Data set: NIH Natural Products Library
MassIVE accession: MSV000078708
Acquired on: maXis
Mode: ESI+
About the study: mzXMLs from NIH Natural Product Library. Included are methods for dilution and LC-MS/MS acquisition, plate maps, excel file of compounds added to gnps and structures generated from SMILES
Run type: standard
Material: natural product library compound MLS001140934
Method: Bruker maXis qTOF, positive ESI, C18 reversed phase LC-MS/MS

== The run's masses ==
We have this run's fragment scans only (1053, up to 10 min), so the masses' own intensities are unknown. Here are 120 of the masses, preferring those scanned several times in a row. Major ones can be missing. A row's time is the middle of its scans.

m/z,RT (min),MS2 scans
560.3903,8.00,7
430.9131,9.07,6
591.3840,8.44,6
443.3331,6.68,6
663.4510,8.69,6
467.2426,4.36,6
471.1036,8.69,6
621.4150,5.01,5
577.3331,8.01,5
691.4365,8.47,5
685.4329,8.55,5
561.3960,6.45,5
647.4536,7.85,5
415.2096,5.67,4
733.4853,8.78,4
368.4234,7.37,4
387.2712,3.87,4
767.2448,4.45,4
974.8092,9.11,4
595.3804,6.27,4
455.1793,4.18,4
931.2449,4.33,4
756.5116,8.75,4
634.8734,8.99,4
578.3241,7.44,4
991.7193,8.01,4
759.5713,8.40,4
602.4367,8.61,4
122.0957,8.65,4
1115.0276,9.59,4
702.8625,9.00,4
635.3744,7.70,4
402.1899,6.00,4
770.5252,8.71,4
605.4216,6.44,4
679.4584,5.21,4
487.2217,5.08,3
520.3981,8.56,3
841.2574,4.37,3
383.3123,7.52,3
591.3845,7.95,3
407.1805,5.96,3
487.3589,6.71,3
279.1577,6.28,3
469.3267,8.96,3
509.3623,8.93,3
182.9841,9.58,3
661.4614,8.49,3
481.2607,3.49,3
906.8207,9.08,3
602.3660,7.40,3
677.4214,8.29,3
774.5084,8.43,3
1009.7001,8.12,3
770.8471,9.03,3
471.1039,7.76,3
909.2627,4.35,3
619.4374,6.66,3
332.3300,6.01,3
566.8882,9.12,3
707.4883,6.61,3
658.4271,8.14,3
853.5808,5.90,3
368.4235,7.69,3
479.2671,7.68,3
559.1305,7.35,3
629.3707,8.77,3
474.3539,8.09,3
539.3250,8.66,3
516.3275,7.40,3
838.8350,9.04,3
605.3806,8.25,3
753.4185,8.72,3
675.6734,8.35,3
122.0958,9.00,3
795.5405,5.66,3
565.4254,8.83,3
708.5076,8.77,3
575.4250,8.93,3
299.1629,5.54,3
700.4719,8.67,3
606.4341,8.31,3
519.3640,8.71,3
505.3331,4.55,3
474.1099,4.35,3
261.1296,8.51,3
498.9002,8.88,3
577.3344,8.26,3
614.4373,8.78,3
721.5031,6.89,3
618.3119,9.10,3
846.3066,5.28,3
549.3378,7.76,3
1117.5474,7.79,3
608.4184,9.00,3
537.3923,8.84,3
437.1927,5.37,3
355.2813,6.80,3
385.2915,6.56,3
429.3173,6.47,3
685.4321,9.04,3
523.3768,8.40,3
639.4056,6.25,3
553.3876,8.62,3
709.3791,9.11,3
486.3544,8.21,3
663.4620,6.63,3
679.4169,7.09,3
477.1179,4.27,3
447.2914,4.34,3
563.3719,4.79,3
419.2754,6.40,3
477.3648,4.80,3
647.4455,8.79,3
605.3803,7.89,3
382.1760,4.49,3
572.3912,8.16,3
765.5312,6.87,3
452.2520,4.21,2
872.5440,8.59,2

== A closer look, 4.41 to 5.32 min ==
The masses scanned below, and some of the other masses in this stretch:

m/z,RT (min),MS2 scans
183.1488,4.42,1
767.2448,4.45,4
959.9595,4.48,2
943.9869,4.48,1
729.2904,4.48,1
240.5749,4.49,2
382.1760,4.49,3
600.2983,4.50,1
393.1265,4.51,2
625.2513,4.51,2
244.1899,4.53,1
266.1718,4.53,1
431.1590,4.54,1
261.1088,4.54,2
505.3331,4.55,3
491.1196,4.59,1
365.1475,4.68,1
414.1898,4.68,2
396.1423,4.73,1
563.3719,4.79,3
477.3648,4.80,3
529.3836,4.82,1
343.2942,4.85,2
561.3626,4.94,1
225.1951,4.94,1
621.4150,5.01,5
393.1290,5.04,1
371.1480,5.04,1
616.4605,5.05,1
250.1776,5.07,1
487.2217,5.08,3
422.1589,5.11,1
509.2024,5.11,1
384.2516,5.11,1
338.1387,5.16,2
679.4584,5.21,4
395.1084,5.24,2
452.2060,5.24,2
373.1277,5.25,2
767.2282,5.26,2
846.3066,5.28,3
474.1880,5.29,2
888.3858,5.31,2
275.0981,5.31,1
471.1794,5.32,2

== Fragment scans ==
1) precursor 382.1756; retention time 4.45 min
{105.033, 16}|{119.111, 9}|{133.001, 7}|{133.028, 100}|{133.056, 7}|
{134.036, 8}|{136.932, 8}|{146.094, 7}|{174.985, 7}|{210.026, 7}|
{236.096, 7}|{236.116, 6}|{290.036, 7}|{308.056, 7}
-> Composition C21H24N3O4+; not identified further.
Annotated peaks:
- 146.094: C5H12N3O2+
- 134.036: C6H4N3O+
- 105.033: C7H5O+

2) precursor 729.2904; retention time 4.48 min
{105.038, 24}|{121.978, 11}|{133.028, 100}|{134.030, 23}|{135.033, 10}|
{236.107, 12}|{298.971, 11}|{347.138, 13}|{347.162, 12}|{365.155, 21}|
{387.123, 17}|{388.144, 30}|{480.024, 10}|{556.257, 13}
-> [2M+H]+ of C21H20N2O4; probably CCc1ccccc1NC(=O)C1CCC(=O)N1C1OC(=O)c2ccccc21 or a near isomer. Class: Carboxylic acids and derivatives. Another ion of the same compound would help confirm this.
Annotated peaks:
- 556.257: C36H34N3O3+
- 236.107: C16H14NO+
- 133.028: C8H5O2+

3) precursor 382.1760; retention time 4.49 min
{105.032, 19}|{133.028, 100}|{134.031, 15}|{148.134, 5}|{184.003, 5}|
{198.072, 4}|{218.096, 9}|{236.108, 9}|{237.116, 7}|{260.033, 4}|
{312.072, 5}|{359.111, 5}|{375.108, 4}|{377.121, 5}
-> Appears at about the same time as scan 2, and the two masses fit one molecule, C21H20N2O4, as [2M+H]+ there and [M+NH4]+ here. [M+NH4]+ of C21H20N2O4; probably CCc1ccccc1NC(=O)C1CCC(=O)N1C1OC(=O)c2ccccc21 or a near isomer. Class: Carboxylic acids and derivatives.
Annotated peaks:
- 236.108: C16H14NO+
- 133.028: C8H5O2+
Chance of each structure for C21H20N2O4 [M+NH4]+:
- CCc1ccccc1NC(=O)C1CCC(=O)N1C1OC(=O)c2ccccc21: 0.27
- Cc1ccc(C)c(NC(=O)C2CCC(=O)N2C2OC(=O)c3ccccc32)c1: 0.10
- Cc1cccc(NC(=O)C2CCC(=O)N2C2OC(=O)c3ccccc32)c1C: 0.09
- Cc1ccc(NC(=O)C2CCC(=O)N2C2OC(=O)c3ccccc32)cc1C: 0.05
- Cc1cc(C)cc(NC(=O)C2CCC(=O)N2C2OC(=O)c3ccccc32)c1: 0.05
- not listed: 0.44

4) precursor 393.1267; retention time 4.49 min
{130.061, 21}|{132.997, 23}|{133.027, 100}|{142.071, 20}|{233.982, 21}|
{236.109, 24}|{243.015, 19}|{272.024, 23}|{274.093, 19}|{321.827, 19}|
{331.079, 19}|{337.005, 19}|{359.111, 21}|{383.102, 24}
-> Tentative composition C21H22NaO6+. Another ion of the same compound would help confirm this. Much of the strong signal is not assigned to this ion.

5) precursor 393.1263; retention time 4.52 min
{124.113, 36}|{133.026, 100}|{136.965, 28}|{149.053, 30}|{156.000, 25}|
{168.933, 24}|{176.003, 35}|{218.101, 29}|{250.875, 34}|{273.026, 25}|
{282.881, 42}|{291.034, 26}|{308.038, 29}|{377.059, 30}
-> Tentative composition C21H22NaO6+. Another ion of the same compound would help confirm this. Much of the strong signal is not assigned to this ion.

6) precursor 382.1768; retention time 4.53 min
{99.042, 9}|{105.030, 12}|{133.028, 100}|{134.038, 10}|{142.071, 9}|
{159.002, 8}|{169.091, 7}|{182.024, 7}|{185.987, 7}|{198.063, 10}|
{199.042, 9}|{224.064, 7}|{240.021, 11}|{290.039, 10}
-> Appears at about the same time as scan 2, and together they fit one molecule, C21H20N2O4, as [2M+H]+ there and [M+NH4]+ here. That would make the ion C21H24N3O4+.
Annotated peaks:
- 133.028: C8H5O2+
- 105.030: C2H5N2O3+
Chance of each structure for C21H20N2O4 [M+NH4]+:
- CCc1ccc(NC(=O)C2CCC(=O)N2C2OC(=O)c3ccccc32)cc1: 0.20
- Cc1ccc(NC(=O)C2CCC(=O)N2C2OC(=O)c3ccccc32)cc1C: 0.04
- CCc1ccccc1NC(=O)C1CCC(=O)N1C1OC(=O)c2ccccc21: 0.04
- Cc1cc(C)cc(NC(=O)C2CCC(=O)N2C2OC(=O)c3ccccc32)c1: 0.03
- not listed: 0.69

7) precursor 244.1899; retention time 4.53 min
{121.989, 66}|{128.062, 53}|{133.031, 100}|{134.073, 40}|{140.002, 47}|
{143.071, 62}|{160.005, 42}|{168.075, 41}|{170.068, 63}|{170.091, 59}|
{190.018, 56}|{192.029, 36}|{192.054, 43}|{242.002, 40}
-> No confident match or formula.

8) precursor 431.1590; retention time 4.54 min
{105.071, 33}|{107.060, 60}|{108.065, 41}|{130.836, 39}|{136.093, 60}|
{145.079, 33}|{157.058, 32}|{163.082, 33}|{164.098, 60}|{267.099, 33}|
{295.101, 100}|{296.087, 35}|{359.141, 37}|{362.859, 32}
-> Tentative composition C25H23N2O5+.
Annotated peaks:
- 359.141: C22H19N2O3+ (C3H4O2 lost)
- 267.099: C12H15N2O5+
- 108.065: C3H10NO3+
- 107.060: C6H7N2+
- 105.071: C8H9+

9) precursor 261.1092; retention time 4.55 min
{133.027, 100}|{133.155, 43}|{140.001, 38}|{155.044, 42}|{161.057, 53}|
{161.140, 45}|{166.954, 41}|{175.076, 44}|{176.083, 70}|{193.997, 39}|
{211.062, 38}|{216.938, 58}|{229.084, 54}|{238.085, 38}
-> Mass differences fit CH4O to 229.084. Fragments with one fitting formula: 161.140 C6H17N4O+.

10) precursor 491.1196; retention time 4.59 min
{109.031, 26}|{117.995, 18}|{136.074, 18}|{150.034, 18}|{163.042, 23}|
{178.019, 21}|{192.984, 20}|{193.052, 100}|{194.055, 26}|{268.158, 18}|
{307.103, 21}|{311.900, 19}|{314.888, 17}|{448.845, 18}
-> COc1cc(OC)c(NC(=O)C2CCC(=O)N2C2OC(=O)c3c2ccc(OC)c3OC)cc1Cl; C23H23ClN2O8, [M+H]+. No standard was run. Class: Carboxylic acids and derivatives.
Chance of each structure for C23H23ClN2O8 [M+H]+:
- COc1cc(OC)c(NC(=O)C2CCC(=O)N2C2OC(=O)c3c2ccc(OC)c3OC)cc1Cl: 1.00
- not listed: 0.00

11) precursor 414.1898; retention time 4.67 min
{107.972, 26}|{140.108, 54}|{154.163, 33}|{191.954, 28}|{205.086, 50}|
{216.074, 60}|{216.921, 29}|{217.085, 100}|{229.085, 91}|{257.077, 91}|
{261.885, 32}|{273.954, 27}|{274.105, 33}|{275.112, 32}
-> Tentatively Cc1cc(OCC(=O)NCC2CCC(C(=O)O)CC2)c2c3c(c(=O)oc2c1)CCC3 or a related isomer (C23H27NO6, [M+H]+).

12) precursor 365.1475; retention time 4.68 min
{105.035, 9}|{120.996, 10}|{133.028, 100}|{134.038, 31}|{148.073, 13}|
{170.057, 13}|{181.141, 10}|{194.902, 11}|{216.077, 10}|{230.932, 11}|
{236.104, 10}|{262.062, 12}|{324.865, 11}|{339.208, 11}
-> Ion C21H21N2O4+, likely [M+H]+ of C21H20N2O4; structure open.
Annotated peaks:
- 133.028: C8H5O2+
- 105.035: C7H5O+
Chance of each structure for C21H20N2O4 [M+H]+:
- Cc1ccc(NC(=O)C2CCC(=O)N2C2OC(=O)c3ccccc32)c(C)c1: 0.18
- Cc1ccc(NC(=O)C2CCC(=O)N2C2OC(=O)c3ccccc32)cc1C: 0.12
- CCc1ccc(NC(=O)C2CCC(=O)N2C2OC(=O)c3ccccc32)cc1: 0.10
- CCc1ccccc1NC(=O)C1CCC(=O)N1C1OC(=O)c2ccccc21: 0.10
- Cc1cc(C)cc(NC(=O)C2CCC(=O)N2C2OC(=O)c3ccccc32)c1: 0.06
- not listed: 0.44

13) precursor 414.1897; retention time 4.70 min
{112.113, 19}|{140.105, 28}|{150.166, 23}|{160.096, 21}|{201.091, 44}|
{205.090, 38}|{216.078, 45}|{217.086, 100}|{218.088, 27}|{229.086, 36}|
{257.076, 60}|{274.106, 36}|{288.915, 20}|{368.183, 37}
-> Tentatively Cc1c(OCC(=O)NCC2CCC(C(=O)O)CC2)ccc2c3c(c(=O)oc12)CCC3 or a related isomer (C23H27NO6, [M+H]+). Class: Coumarins and derivatives.
Annotated peaks:
- 368.183: C22H26NO4+ (CH2O2 lost)
- 274.106: C15H16NO4+
- 229.086: C14H13O3+
- 217.086: C13H13O3+
- 201.091: C13H13O2+
- 160.096: C7H14NO3+
- 112.113: C7H14N+
Chance of each structure for C23H27NO6 [M+H]+:
- Cc1c(OCC(=O)NCC2CCC(C(=O)O)CC2)ccc2c3c(c(=O)oc12)CCC3: 0.21
- Cc1cc(OCC(=O)NCC2CCC(C(=O)O)CC2)c2c3c(c(=O)oc2c1)CCC3: 0.03
- not listed: 0.76

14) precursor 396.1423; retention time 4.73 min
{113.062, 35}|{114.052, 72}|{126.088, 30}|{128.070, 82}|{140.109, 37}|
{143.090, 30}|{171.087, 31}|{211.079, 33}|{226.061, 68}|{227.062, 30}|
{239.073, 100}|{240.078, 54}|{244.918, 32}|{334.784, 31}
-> [M+H]+ of C22H21NO6; best candidate, uncertain: Cc1c(OCC(=O)N2CCC(C(=O)O)CC2)ccc2c1oc(=O)c1ccccc12.

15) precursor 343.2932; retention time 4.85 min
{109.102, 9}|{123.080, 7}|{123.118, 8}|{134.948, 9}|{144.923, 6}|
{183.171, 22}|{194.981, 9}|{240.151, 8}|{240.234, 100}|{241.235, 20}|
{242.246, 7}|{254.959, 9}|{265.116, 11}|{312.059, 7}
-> Composition C19H39N2O3+; not identified further. Class: Carboxylic acids and derivatives.
Annotated peaks:
- 242.246: C15H32NO+
- 240.234: C15H30NO+
- 123.118: C9H15+
- 123.080: C8H11O+
- 109.102: C8H13+

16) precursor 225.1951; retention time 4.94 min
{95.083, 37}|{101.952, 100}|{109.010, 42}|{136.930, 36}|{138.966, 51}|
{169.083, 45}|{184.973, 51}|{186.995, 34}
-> Composition C13H25N2O+; not identified further. This scan alone may not settle the call. Much of the strong signal is not assigned to this ion.

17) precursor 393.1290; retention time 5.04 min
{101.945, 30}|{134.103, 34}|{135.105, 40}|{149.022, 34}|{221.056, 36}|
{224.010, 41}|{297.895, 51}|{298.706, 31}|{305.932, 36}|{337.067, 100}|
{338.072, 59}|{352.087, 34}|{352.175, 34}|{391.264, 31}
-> Tentative composition C21H22NaO6+. Another ion of the same compound would help confirm this. Much of the strong signal is not assigned to this ion.

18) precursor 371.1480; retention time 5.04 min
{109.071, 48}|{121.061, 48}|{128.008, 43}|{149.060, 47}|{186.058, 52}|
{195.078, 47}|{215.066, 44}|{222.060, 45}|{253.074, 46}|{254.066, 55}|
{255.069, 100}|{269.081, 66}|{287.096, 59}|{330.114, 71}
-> Tentative composition C21H23O6+. This scan alone may not settle the call. Much of the strong signal is not assigned to this ion.

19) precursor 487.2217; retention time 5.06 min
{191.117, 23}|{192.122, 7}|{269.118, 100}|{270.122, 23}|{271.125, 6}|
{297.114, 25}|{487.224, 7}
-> [M+H]+ of C29H30N2O5; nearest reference Cc1c(CC(=O)N2CC3CC(C2)c2cccc(=O)n2C3)c(=O)oc2cc3occ(C(C)(C)C)c3cc12, or a close isomer.
Annotated peaks:
- 487.224: C29H31N2O5+ (precursor)
- 297.114: C18H17O4+
- 269.118: C17H17O3+
- 191.117: C11H15N2O+

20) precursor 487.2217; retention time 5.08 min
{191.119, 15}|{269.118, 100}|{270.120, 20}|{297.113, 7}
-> [M+H]+ of C29H30N2O5; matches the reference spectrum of Cc1c(CC(=O)N2CC3CC(C2)c2cccc(=O)n2C3)c(=O)oc2cc3occ(C(C)(C)C)c3cc12. Compound class: Phenylpropanoids and polyketides / Coumarins and derivatives.
Annotated peaks:
- 297.113: C18H17O4+
- 269.118: C17H17O3+
- 191.119: C11H15N2O+

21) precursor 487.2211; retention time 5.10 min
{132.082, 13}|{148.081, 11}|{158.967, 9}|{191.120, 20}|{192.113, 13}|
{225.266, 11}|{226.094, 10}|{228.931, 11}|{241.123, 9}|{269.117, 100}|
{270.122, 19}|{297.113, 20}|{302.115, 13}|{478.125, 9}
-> Tentatively Cc1c(CC(=O)N2CC3CC(C2)c2cccc(=O)n2C3)c(=O)oc2cc3occ(C(C)(C)C)c3cc12 or a related isomer (C29H30N2O5, [M+H]+). Class: Coumarins and derivatives.
Annotated peaks:
- 297.113: C18H17O4+
- 269.117: C17H17O3+
- 241.123: C16H17O2+
- 191.120: C11H15N2O+
- 132.082: C9H10N+
Chance of each structure for C29H30N2O5 [M+H]+:
- Cc1c(CC(=O)N2CC3CC(C2)c2cccc(=O)n2C3)c(=O)oc2cc3occ(C(C)(C)C)c3cc12: 0.41
- not listed: 0.59

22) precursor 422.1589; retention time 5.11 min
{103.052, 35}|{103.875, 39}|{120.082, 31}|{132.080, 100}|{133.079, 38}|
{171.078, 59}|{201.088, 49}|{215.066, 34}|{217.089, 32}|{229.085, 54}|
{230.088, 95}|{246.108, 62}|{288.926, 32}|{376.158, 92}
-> Tentatively Cc1c(OCC(=O)NC(Cc2ccccc2)C(=O)O)ccc2c3c(c(=O)oc12)CCC3 or a related isomer (C24H23NO6, [M+H]+). Much of the strong signal is not assigned to this ion.

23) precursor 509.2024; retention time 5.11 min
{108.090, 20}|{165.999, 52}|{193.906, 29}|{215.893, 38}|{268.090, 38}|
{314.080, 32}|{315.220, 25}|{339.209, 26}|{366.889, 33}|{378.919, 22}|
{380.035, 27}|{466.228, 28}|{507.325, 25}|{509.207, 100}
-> Comes out with scan 20, and together they fit one molecule, C29H30N2O5, as [M+H]+ there and [M+Na]+ here. That would make the ion C29H30N2NaO5+.

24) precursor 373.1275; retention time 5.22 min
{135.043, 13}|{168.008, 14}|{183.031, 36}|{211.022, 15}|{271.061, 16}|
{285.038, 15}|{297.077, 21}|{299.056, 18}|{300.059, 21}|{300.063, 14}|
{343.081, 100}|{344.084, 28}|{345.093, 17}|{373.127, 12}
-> [M+H]+ of C20H20O7. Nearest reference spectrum Tangeritin, COc1ccc(-c2cc(=O)c3c(OC)c(OC)c(OC)c(OC)c3o2)cc1; the fit is partial, so an isomer is as likely. Belongs to Flavonoids.
Annotated peaks:
- 373.127: C20H21O7+ (precursor)
- 343.081: C18H15O7+ (C2H6 lost)
- 299.056: C16H11O6+ (C4H10O lost)
- 297.077: C17H13O5+ (C3H8O2 lost)
- 285.038: C15H9O6+ (C5H12O lost)
- 271.061: C15H11O5+
- 211.022: C9H7O6+
- 183.031: C8H7O5+
- 135.043: C8H7O2+

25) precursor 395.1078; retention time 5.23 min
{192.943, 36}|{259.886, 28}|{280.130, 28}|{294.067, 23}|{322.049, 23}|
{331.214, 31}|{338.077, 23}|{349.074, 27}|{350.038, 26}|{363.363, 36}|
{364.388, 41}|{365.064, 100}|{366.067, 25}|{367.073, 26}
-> Appears at about the same time as scan 24, and the two masses fit one molecule, C20H20O7, as [M+H]+ there and [M+Na]+ here. So this ion is probably C20H20NaO7+.

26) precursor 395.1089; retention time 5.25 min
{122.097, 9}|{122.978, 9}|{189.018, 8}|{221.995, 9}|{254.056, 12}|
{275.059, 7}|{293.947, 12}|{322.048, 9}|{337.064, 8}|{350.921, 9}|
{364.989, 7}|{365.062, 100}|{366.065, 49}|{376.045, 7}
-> Appears at about the same time as scan 24, and the two masses fit one molecule, C20H20O7, as [M+H]+ there and [M+Na]+ here. That would make the ion C20H20NaO7+.
Annotated peaks:
- 365.062: C18H14NaO7+ (C2H6 lost)

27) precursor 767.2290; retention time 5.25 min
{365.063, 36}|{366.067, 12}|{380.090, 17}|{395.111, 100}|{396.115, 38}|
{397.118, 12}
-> Elutes with scan 24, and together they fit one molecule, C20H20O7, as [M+H]+ there and [2M+Na]+ here. The ion is then C40H40NaO14+.

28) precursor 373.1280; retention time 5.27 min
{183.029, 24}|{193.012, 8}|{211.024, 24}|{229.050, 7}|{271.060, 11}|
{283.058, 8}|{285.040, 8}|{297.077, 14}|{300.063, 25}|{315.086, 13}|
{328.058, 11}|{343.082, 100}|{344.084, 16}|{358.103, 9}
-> Ion C20H21O7+, likely [M+H]+ of C20H20O7; structure open.
Annotated peaks:
- 343.082: C18H15O7+ (C2H6 lost)
- 315.086: C17H15O6+ (C3H6O lost)
- 297.077: C17H13O5+ (C3H8O2 lost)
- 285.040: C15H9O6+ (C5H12O lost)
- 283.058: C16H11O5+ (C4H10O2 lost)
- 271.060: C15H11O5+
- 229.050: C13H9O4+
- 211.024: C9H7O6+
- 193.012: C9H5O5+
- 183.029: C8H7O5+

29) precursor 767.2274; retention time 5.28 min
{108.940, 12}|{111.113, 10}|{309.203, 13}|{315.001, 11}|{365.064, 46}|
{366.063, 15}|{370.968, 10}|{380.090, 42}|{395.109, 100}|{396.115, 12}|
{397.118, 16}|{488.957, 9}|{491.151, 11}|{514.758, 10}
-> Elutes with scan 24, and together they fit one molecule, C20H20O7, as [M+H]+ there and [2M+Na]+ here. The ion is then C40H40NaO14+.
Annotated peaks:
- 315.001: C11H7O11+

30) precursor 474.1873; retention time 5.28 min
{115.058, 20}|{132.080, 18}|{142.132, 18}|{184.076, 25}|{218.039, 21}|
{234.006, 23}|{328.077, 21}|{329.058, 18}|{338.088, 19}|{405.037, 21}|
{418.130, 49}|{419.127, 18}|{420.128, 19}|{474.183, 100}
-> Mass differences fit C4H8 to 418.130. Fragments with one fitting formula: 142.132 C7H16N3+.

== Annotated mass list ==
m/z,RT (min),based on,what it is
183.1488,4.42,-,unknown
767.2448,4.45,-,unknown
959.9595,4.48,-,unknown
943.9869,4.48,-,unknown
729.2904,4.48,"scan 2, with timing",probably [2M+H]+ of the molecule that gives 382.1760 (likely CCc1ccccc1NC(=O)C1CCC(=O)N1C1OC(=O)c2ccccc21 or an isomer)
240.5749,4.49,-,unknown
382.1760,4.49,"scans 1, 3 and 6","likely CCc1ccccc1NC(=O)C1CCC(=O)N1C1OC(=O)c2ccccc21 or an isomer, C21H20N2O4 [M+NH4]+"
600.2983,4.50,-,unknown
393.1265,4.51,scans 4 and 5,tentatively C21H22NaO6+ (the spectrum may be mixed)
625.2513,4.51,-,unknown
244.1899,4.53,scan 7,unknown
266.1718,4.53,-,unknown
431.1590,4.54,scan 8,tentatively C25H23N2O5+
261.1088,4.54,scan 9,unknown
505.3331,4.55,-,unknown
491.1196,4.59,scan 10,"COc1cc(OC)c(NC(=O)C2CCC(=O)N2C2OC(=O)c3c2ccc(OC)c3OC)cc1Cl, C23H23ClN2O8 [M+H]+"
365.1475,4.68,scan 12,probably C21H20N2O4 [M+H]+
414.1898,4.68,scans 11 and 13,"tentatively Cc1cc(OCC(=O)NCC2CCC(C(=O)O)CC2)c2c3c(c(=O)oc2c1)CCC3 or an isomer, C23H27NO6 [M+H]+"
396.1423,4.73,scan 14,"tentatively Cc1c(OCC(=O)N2CCC(C(=O)O)CC2)ccc2c1oc(=O)c1ccccc12, C22H21NO6 [M+H]+"
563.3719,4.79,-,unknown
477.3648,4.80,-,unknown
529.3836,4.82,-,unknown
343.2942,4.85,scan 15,C19H39N2O3+
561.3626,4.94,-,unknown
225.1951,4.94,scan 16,probably C13H25N2O+ (the spectrum may be mixed)
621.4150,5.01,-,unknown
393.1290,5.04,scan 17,tentatively C21H22NaO6+ (the spectrum may be mixed)
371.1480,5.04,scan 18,tentatively C21H23O6+ (the spectrum may be mixed)
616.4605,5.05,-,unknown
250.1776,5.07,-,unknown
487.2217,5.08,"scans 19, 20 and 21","putatively Cc1c(CC(=O)N2CC3CC(C2)c2cccc(=O)n2C3)c(=O)oc2cc3occ(C(C)(C)C)c3cc12, C29H30N2O5 [M+H]+"
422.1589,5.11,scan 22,"tentatively Cc1c(OCC(=O)NC(Cc2ccccc2)C(=O)O)ccc2c3c(c(=O)oc12)CCC3 or an isomer, C24H23NO6 [M+H]+ (the spectrum may be mixed)"
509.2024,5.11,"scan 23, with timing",probably [M+Na]+ of the molecule that gives 487.2217 (C29H30N2O5)
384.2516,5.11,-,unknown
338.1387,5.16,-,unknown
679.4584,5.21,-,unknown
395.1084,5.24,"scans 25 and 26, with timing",probably [M+Na]+ of the molecule that gives 373.1277 (tentatively Tangeritin or an isomer)
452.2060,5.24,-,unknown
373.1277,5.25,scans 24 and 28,"tentatively Tangeritin or an isomer, C20H20O7 [M+H]+"
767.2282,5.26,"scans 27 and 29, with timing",probably [2M+Na]+ of the molecule that gives 373.1277 (tentatively Tangeritin or an isomer)
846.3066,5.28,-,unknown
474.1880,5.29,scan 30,unknown
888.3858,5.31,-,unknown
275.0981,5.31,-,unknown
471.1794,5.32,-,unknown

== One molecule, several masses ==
- At 4.49 min, 2 masses probably come from one molecule, likely CCc1ccccc1NC(=O)C1CCC(=O)N1C1OC(=O)c2ccccc21 or an isomer (C21H20N2O4): 382.1760 [M+NH4]+ and 729.2904 [2M+H]+.
- At 5.08 min, 2 masses probably come from one molecule, putatively Cc1c(CC(=O)N2CC3CC(C2)c2cccc(=O)n2C3)c(=O)oc2cc3occ(C(C)(C)C)c3cc12 (C29H30N2O5): 487.2217 [M+H]+ and 509.2024 [M+Na]+.
- At 5.25 min, 3 masses probably come from one molecule, tentatively Tangeritin or an isomer (C20H20O7): 373.1277 [M+H]+, 395.1084 [M+Na]+ and 767.2282 [2M+Na]+.